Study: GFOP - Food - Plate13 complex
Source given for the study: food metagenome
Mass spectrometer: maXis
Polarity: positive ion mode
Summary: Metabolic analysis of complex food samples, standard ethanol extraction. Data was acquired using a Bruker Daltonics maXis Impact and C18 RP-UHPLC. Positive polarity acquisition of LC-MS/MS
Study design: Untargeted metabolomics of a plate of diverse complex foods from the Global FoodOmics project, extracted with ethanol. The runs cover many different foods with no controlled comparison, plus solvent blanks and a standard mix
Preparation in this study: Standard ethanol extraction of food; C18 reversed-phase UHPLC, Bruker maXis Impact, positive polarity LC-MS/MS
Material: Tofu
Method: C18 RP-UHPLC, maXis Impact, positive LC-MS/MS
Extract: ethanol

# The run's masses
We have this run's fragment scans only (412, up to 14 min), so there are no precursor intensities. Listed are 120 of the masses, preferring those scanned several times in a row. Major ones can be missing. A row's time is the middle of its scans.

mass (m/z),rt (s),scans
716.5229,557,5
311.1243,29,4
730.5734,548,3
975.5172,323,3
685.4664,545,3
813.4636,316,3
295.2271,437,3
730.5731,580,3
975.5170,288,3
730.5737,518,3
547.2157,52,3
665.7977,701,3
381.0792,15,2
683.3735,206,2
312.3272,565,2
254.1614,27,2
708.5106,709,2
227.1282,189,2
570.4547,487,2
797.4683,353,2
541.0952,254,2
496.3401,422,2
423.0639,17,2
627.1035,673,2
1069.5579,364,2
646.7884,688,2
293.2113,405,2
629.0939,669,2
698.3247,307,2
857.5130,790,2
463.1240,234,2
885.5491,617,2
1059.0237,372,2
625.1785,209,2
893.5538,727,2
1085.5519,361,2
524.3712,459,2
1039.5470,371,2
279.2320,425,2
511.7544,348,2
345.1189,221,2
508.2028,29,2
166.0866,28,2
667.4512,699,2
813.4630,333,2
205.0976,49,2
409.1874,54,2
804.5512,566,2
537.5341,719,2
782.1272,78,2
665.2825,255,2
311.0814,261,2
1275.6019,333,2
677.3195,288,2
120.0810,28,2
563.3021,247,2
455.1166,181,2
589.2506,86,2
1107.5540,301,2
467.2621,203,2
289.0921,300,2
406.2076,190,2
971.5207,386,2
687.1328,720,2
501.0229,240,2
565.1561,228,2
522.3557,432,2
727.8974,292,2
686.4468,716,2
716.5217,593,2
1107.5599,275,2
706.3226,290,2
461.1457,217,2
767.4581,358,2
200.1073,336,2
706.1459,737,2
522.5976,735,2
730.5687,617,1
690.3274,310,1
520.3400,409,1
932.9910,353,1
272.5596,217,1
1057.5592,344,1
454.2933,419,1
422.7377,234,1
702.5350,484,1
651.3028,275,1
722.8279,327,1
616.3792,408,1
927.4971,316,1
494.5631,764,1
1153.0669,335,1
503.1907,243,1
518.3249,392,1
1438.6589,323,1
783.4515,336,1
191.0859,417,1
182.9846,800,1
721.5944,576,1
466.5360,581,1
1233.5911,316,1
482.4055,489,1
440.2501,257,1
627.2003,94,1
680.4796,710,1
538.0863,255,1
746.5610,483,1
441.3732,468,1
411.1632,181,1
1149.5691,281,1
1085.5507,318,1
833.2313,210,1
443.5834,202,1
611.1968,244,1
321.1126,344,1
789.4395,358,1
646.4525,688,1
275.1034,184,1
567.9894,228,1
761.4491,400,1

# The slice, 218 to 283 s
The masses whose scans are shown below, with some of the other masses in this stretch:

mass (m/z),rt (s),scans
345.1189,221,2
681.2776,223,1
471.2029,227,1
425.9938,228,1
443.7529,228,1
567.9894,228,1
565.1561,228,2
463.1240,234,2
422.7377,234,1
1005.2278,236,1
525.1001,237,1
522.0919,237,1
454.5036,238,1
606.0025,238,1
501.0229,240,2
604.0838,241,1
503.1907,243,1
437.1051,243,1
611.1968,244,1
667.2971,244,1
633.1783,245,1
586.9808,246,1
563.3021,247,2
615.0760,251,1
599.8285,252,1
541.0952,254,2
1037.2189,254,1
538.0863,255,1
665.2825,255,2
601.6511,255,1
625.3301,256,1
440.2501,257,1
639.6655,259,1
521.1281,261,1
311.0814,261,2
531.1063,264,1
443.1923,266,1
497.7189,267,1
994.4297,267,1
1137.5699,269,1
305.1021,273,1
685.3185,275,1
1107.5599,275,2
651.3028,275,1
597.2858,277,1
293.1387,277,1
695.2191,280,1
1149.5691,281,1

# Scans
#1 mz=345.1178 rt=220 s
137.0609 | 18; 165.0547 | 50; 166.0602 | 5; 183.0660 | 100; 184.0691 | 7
Precursor loses C6H10O5 to 183.0660, C6H12O6 to 165.0547.

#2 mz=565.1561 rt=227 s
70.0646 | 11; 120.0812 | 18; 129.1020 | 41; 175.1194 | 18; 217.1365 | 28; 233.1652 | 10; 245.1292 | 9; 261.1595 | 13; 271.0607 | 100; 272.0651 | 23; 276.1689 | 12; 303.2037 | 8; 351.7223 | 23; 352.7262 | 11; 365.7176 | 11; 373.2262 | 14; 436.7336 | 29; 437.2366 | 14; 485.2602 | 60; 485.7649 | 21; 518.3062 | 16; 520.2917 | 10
Fragments with one fitting formula: 120.0812 C8H10N+, 70.0646 C4H8N+. Commonly read as 120.0812 (phenylalanine immonium), though other structures fit.

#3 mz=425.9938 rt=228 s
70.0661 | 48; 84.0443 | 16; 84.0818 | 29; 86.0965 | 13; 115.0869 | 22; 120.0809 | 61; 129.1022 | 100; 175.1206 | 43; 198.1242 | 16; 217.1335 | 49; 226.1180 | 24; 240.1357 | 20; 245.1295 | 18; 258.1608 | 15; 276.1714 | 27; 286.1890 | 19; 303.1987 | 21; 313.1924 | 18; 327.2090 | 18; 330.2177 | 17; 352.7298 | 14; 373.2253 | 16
Fragments with one fitting formula: 120.0809 C8H10N+, 115.0869 C5H11N2O+, 86.0965 C5H12N+, 84.0443 C4H6NO+. Commonly read as 120.0809 (phenylalanine immonium), 84.0443 (glutamate or glutamine fragment), though other structures fit.

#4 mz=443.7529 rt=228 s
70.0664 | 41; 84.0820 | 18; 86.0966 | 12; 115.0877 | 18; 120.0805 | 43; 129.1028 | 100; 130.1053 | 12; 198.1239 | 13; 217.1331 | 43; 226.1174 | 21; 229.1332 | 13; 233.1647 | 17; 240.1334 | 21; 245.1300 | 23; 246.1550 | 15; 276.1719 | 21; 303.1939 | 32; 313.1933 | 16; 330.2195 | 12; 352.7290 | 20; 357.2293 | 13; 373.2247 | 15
Fragments with one fitting formula: 129.1028 C6H13N2O+, 120.0805 C8H10N+, 86.0966 C5H12N+. Commonly read as 120.0805 (phenylalanine immonium), though other structures fit.

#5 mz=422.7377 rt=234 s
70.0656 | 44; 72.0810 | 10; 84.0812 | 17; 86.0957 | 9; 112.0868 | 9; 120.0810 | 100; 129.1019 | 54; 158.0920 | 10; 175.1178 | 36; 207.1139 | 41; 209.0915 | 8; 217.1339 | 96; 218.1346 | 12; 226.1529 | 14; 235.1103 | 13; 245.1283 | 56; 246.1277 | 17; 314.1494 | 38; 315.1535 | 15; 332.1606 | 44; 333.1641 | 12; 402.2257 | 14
Fragments with one fitting formula: 158.0920 C6H12N3O2+, 120.0810 C8H10N+, 84.0812 C5H10N+, 72.0810 C4H10N+, 70.0656 C4H8N+. Commonly read as 120.0810 (phenylalanine immonium), 84.0812 (lysine or pipecolate immonium), 70.0656 (proline immonium), though other structures fit.

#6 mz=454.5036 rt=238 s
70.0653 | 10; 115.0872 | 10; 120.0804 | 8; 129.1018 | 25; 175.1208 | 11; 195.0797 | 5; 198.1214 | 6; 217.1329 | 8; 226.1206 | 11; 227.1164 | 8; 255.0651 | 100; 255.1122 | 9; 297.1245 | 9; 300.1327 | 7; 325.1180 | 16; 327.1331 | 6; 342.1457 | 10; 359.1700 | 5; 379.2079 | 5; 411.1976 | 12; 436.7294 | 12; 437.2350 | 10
Fragments with one fitting formula: 120.0804 C8H10N+, 115.0872 C5H11N2O+, 70.0653 C4H8N+.

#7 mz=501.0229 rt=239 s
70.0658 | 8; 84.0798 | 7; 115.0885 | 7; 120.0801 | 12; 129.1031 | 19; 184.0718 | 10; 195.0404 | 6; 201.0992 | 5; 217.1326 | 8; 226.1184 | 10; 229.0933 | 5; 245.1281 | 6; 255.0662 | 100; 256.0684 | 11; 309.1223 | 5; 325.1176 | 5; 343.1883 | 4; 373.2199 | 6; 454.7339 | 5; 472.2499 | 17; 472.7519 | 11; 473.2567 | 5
Fragments with one fitting formula: 129.1031 C6H13N2O+, 70.0658 C4H8N+.

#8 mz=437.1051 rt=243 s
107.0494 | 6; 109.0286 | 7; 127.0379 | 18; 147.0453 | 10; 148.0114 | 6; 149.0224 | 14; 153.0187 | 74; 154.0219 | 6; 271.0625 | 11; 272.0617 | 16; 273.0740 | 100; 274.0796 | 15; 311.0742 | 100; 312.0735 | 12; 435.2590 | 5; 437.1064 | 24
Assigned ions: 311.0742 C12H16NaO8+, 273.0740 C13H14NaO5+, 153.0187 C7H5O4+, 147.0453 C9H7O2+, 109.0286 C6H5O2+, 107.0494 C7H7O+. Tentative composition C18H22NaO11+.

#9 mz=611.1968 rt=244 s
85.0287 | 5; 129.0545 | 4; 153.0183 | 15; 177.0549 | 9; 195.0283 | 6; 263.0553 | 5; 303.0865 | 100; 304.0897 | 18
Assigned product ions: 303.0865 C16H15O6+, 177.0549 C10H9O3+, 153.0183 C7H5O4+. Tentatively Hesperidin, COc1ccc(C2CC(=O)c3c(O)cc(OC4OC(COC5OC(C)C(O)C(O)C5O)C(O)C(O)C4O)cc3O2)cc1O or a related isomer (C28H34O15, [M+H]+).

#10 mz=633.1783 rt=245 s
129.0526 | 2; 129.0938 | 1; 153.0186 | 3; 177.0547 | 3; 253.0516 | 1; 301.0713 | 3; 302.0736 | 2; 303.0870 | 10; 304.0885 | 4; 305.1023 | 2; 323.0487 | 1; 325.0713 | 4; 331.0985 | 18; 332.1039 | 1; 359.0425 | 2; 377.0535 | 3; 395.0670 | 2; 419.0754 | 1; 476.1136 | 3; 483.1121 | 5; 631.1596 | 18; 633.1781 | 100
Elutes with scan 9, and the two masses fit one molecule, C28H34O15, as [M+H]+ there and [M+Na]+ here. The ion is then C28H34NaO15+.

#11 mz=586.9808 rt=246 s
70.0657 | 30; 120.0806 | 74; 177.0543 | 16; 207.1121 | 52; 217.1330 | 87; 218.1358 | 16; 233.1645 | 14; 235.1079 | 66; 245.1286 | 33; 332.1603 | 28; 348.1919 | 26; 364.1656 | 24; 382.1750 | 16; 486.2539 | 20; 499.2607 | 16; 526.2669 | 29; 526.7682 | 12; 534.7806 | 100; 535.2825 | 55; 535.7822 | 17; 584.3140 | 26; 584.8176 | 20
Fragments with one fitting formula: 120.0806 C8H10N+, 70.0657 C4H8N+. Commonly read as 120.0806 (phenylalanine immonium), 70.0657 (proline immonium), though other structures fit.

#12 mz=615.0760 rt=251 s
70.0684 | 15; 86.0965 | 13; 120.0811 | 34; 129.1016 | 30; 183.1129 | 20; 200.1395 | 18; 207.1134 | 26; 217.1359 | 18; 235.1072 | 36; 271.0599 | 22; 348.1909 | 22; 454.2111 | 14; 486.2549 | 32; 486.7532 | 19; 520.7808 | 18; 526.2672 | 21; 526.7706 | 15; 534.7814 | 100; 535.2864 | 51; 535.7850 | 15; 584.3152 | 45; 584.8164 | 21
Fragments with one fitting formula: 120.0811 C8H10N+, 86.0965 C5H12N+. Commonly read as 120.0811 (phenylalanine immonium), though other structures fit.

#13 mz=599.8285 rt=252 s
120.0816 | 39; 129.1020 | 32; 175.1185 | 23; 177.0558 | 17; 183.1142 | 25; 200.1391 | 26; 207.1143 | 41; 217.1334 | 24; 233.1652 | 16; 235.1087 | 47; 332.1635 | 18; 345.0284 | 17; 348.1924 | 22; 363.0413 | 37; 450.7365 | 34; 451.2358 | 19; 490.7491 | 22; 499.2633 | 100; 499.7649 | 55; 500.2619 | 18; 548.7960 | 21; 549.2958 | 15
Fragments with one fitting formula: 120.0816 C8H10N+. Commonly read as 120.0816 (phenylalanine immonium), though other structures fit.

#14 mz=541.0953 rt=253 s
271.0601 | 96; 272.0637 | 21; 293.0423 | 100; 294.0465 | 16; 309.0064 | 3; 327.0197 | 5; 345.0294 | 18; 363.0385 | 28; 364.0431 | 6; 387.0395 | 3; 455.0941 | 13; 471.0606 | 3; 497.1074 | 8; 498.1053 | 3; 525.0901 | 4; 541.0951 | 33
Assigned product ions: 497.1074 C23H22NaO11+, 455.0941 C21H20NaO10+, 327.0197 C9H11O13+, 293.0423 C15H10NaO5+, 271.0601 C15H11O5+. Likely Malonylgenistin, O=C(O)CC(=O)OCC1OC(Oc2cc(O)c3c(=O)c(-c4ccc(O)cc4)coc3c2)C(O)C(O)C1O or a close isomer (C24H22O13, [M+Na]+).
Structure candidates for C24H22O13 [M+Na]+, most likely first: Malonylgenistin, O=C(O)CC(=O)OCC1OC(Oc2cc(O)c3c(=O)c(-c4ccc(O)cc4)coc3c2)C(O)C(O)C1O (23%) | O=C(O)CC(=O)OCC1OC(Oc2cc(O)c3c(=O)cc(-c4ccc(O)cc4)oc3c2)C(O)C(O)C1O (16%) | other (61%)

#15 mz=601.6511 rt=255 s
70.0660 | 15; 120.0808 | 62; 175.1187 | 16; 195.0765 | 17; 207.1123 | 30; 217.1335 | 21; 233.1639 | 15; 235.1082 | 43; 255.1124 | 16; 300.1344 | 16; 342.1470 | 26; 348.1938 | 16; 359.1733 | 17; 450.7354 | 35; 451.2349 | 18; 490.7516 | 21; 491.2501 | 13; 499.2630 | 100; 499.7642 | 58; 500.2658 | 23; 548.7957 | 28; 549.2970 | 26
Fragments with one fitting formula: 120.0808 C8H10N+, 70.0660 C4H8N+. Commonly read as 120.0808 (phenylalanine immonium), 70.0660 (proline immonium), though other structures fit.

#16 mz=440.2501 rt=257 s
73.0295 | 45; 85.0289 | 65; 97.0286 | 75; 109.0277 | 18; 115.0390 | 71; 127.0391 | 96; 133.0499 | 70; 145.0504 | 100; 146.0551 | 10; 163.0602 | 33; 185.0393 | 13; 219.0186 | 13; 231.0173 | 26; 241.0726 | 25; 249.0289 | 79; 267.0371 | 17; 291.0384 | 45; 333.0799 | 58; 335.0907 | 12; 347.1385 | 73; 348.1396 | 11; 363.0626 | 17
Fragment formulas: 145.0504 C6H9O4+, 127.0391 C6H7O3+, 97.0286 C5H5O2+. Tentatively 1-Octen-3-yl primeveroside, C=CC(CCCCC)OC1OC(COC2OCC(O)C(O)C2O)C(O)C(O)C1O or a related isomer (C19H34O10, [M+NH4]+).

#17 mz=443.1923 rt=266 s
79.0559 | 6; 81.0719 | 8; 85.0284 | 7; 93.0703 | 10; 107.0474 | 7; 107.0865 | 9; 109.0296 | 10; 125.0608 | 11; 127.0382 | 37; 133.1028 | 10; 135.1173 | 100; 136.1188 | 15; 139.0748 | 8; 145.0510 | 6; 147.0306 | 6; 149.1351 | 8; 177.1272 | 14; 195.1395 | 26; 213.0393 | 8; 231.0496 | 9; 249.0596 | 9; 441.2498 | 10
Fragments with one fitting formula: 135.1173 C10H15+, 107.0865 C8H11+, 93.0703 C7H9+, 85.0284 C4H5O2+.

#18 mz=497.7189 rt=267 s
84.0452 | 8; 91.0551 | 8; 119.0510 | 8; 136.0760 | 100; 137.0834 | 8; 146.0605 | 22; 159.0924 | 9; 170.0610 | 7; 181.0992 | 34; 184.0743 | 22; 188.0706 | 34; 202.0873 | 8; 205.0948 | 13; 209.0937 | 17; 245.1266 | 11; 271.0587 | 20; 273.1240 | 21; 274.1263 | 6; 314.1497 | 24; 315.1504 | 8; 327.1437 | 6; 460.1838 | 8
Fragments with one fitting formula: 159.0924 C10H11N2+, 136.0760 C8H10NO+, 91.0551 C7H7+, 84.0452 C4H6NO+. Commonly read as 136.0760 (tyrosine immonium), though other structures fit.

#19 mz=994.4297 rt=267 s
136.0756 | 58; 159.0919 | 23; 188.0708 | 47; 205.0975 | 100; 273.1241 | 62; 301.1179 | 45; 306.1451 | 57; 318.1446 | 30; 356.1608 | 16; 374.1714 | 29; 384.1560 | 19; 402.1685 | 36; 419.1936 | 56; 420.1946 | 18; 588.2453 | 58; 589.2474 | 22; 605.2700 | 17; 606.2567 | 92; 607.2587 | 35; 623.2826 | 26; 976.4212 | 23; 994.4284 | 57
Precursor loses H2O to 976.4212. Fragments with one fitting formula: 159.0919 C10H11N2+. Commonly read as 159.0919 (tryptophan immonium), though other structures fit.

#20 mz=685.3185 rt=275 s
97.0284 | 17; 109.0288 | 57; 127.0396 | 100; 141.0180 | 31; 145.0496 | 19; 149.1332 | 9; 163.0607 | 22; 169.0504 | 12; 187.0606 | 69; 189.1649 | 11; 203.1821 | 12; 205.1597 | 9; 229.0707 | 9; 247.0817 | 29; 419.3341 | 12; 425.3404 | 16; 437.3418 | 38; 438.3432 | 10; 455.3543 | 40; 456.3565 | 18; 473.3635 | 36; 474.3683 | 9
Fragments with one fitting formula: 149.1332 C11H17+, 127.0396 C6H7O3+, 109.0288 C6H5O2+.

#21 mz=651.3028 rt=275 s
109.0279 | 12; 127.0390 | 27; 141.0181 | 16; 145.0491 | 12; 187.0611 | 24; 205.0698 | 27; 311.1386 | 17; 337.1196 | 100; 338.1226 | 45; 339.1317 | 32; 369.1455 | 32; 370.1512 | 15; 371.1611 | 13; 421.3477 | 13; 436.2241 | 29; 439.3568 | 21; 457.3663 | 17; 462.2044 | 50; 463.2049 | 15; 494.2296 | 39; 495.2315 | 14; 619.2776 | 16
Precursor loses CH4O to 619.2776.

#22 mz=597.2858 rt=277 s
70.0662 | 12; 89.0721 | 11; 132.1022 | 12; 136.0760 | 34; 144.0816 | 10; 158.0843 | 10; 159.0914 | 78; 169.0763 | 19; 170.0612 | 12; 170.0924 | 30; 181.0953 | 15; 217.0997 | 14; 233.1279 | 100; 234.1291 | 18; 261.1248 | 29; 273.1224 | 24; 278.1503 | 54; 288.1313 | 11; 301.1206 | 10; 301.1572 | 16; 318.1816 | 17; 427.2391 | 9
Fragments with one fitting formula: 170.0924 C7H12N3O2+, 159.0914 C10H11N2+, 144.0816 C10H10N+, 136.0760 C8H10NO+, 132.1022 C6H14NO2+. Commonly read as 159.0914 (tryptophan immonium), 136.0760 (tyrosine immonium), though other structures fit.

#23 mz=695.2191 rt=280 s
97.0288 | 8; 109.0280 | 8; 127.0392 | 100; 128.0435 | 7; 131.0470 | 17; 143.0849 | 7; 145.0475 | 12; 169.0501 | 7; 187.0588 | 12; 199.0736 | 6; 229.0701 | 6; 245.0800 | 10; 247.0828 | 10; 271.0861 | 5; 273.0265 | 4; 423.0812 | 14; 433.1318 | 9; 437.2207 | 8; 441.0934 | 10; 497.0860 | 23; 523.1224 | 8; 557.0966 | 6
C32H39O17+; most likely C32H38O17 as [M+H]+. No structure assigned. Another ion of the same compound would help confirm this.

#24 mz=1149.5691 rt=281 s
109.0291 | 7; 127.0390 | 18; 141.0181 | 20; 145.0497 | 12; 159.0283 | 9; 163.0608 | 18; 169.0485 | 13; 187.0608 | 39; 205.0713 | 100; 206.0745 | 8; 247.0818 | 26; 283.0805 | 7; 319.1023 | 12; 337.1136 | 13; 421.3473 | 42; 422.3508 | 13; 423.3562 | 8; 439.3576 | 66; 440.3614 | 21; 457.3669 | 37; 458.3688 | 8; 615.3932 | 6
Fragment formulas: 439.3576 C30H47O2+, 205.0713 C8H13O6+. Tentatively CC(=O)OC1C(OC2OC(C)C(O)C(O)C2O)C(C)(C)CC2C3=CCC4C5(C)CCC(OC6OC(C(=O)O)C(O)C(OC7OC(CO)C(O)C7O)C6OC6OC(CO)C(O)C(O)C6O)C(C)(C)C5CCC4(C)C3(C)CC(O)C21CO or a related isomer (C55H88O25, [M+H]+).

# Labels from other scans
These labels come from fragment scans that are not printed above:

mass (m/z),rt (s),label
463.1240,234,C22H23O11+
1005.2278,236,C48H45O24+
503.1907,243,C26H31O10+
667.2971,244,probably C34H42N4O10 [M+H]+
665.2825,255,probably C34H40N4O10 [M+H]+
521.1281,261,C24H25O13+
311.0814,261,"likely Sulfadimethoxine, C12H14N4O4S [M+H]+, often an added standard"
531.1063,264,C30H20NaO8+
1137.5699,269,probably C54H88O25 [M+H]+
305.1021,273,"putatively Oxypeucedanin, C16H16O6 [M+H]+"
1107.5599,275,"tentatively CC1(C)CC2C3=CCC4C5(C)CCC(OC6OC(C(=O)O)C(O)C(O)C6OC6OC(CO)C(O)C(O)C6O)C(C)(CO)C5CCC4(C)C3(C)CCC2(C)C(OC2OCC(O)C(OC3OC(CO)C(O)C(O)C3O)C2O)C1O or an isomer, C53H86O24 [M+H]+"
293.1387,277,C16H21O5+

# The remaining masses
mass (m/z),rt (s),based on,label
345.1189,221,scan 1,not assigned
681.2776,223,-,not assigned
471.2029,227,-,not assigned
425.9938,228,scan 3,not assigned
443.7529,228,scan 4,not assigned
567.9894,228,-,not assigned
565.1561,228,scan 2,not assigned
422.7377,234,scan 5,not assigned
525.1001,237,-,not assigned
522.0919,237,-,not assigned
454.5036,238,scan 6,not assigned
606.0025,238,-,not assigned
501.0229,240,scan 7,not assigned
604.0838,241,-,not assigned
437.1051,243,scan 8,tentatively C18H22NaO11+
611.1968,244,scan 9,"tentatively Hesperidin or an isomer, C28H34O15 [M+H]+"
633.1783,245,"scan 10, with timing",probably [M+Na]+ of the molecule that gives 611.1968 (tentatively Hesperidin or an isomer)
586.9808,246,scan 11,not assigned
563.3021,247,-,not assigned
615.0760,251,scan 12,not assigned
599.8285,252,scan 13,not assigned
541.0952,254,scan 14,"likely Malonylgenistin or an isomer, C24H22O13 [M+Na]+"
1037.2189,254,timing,probably [2M+H]+ of the molecule that gives 541.0952 (likely Malonylgenistin or an isomer)
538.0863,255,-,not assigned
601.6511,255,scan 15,not assigned
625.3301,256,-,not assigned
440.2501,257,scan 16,"tentatively 1-Octen-3-yl primeveroside or an isomer, C19H34O10 [M+NH4]+"
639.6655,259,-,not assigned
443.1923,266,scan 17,not assigned
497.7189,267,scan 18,not assigned
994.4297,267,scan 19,not assigned
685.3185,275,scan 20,not assigned
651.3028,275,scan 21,not assigned
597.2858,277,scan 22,not assigned
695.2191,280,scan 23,probably C32H38O17 [M+H]+
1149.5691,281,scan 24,"tentatively CC(=O)OC1C(OC2OC(C)C(O)C(O)C2O)C(C)(C)CC2C3=CCC4C5(C)CCC(OC6OC(C(=O)O)C(O)C(OC7OC(CO)C(O)C7O)C6OC6OC(CO)C(O)C(O)C6O)C(C)(C)C5CCC4(C)C3(C)CC(O)C21CO or an isomer, C55H88O25 [M+H]+"

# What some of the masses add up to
- At 244 s, 2 masses probably come from one molecule, tentatively Hesperidin or an isomer (C28H34O15): 611.1968 [M+H]+ and 633.1783 [M+Na]+.
- At 254 s, 2 masses probably come from one molecule, likely Malonylgenistin or an isomer (C24H22O13): 541.0952 [M+Na]+ and 1037.2189 [2M+H]+.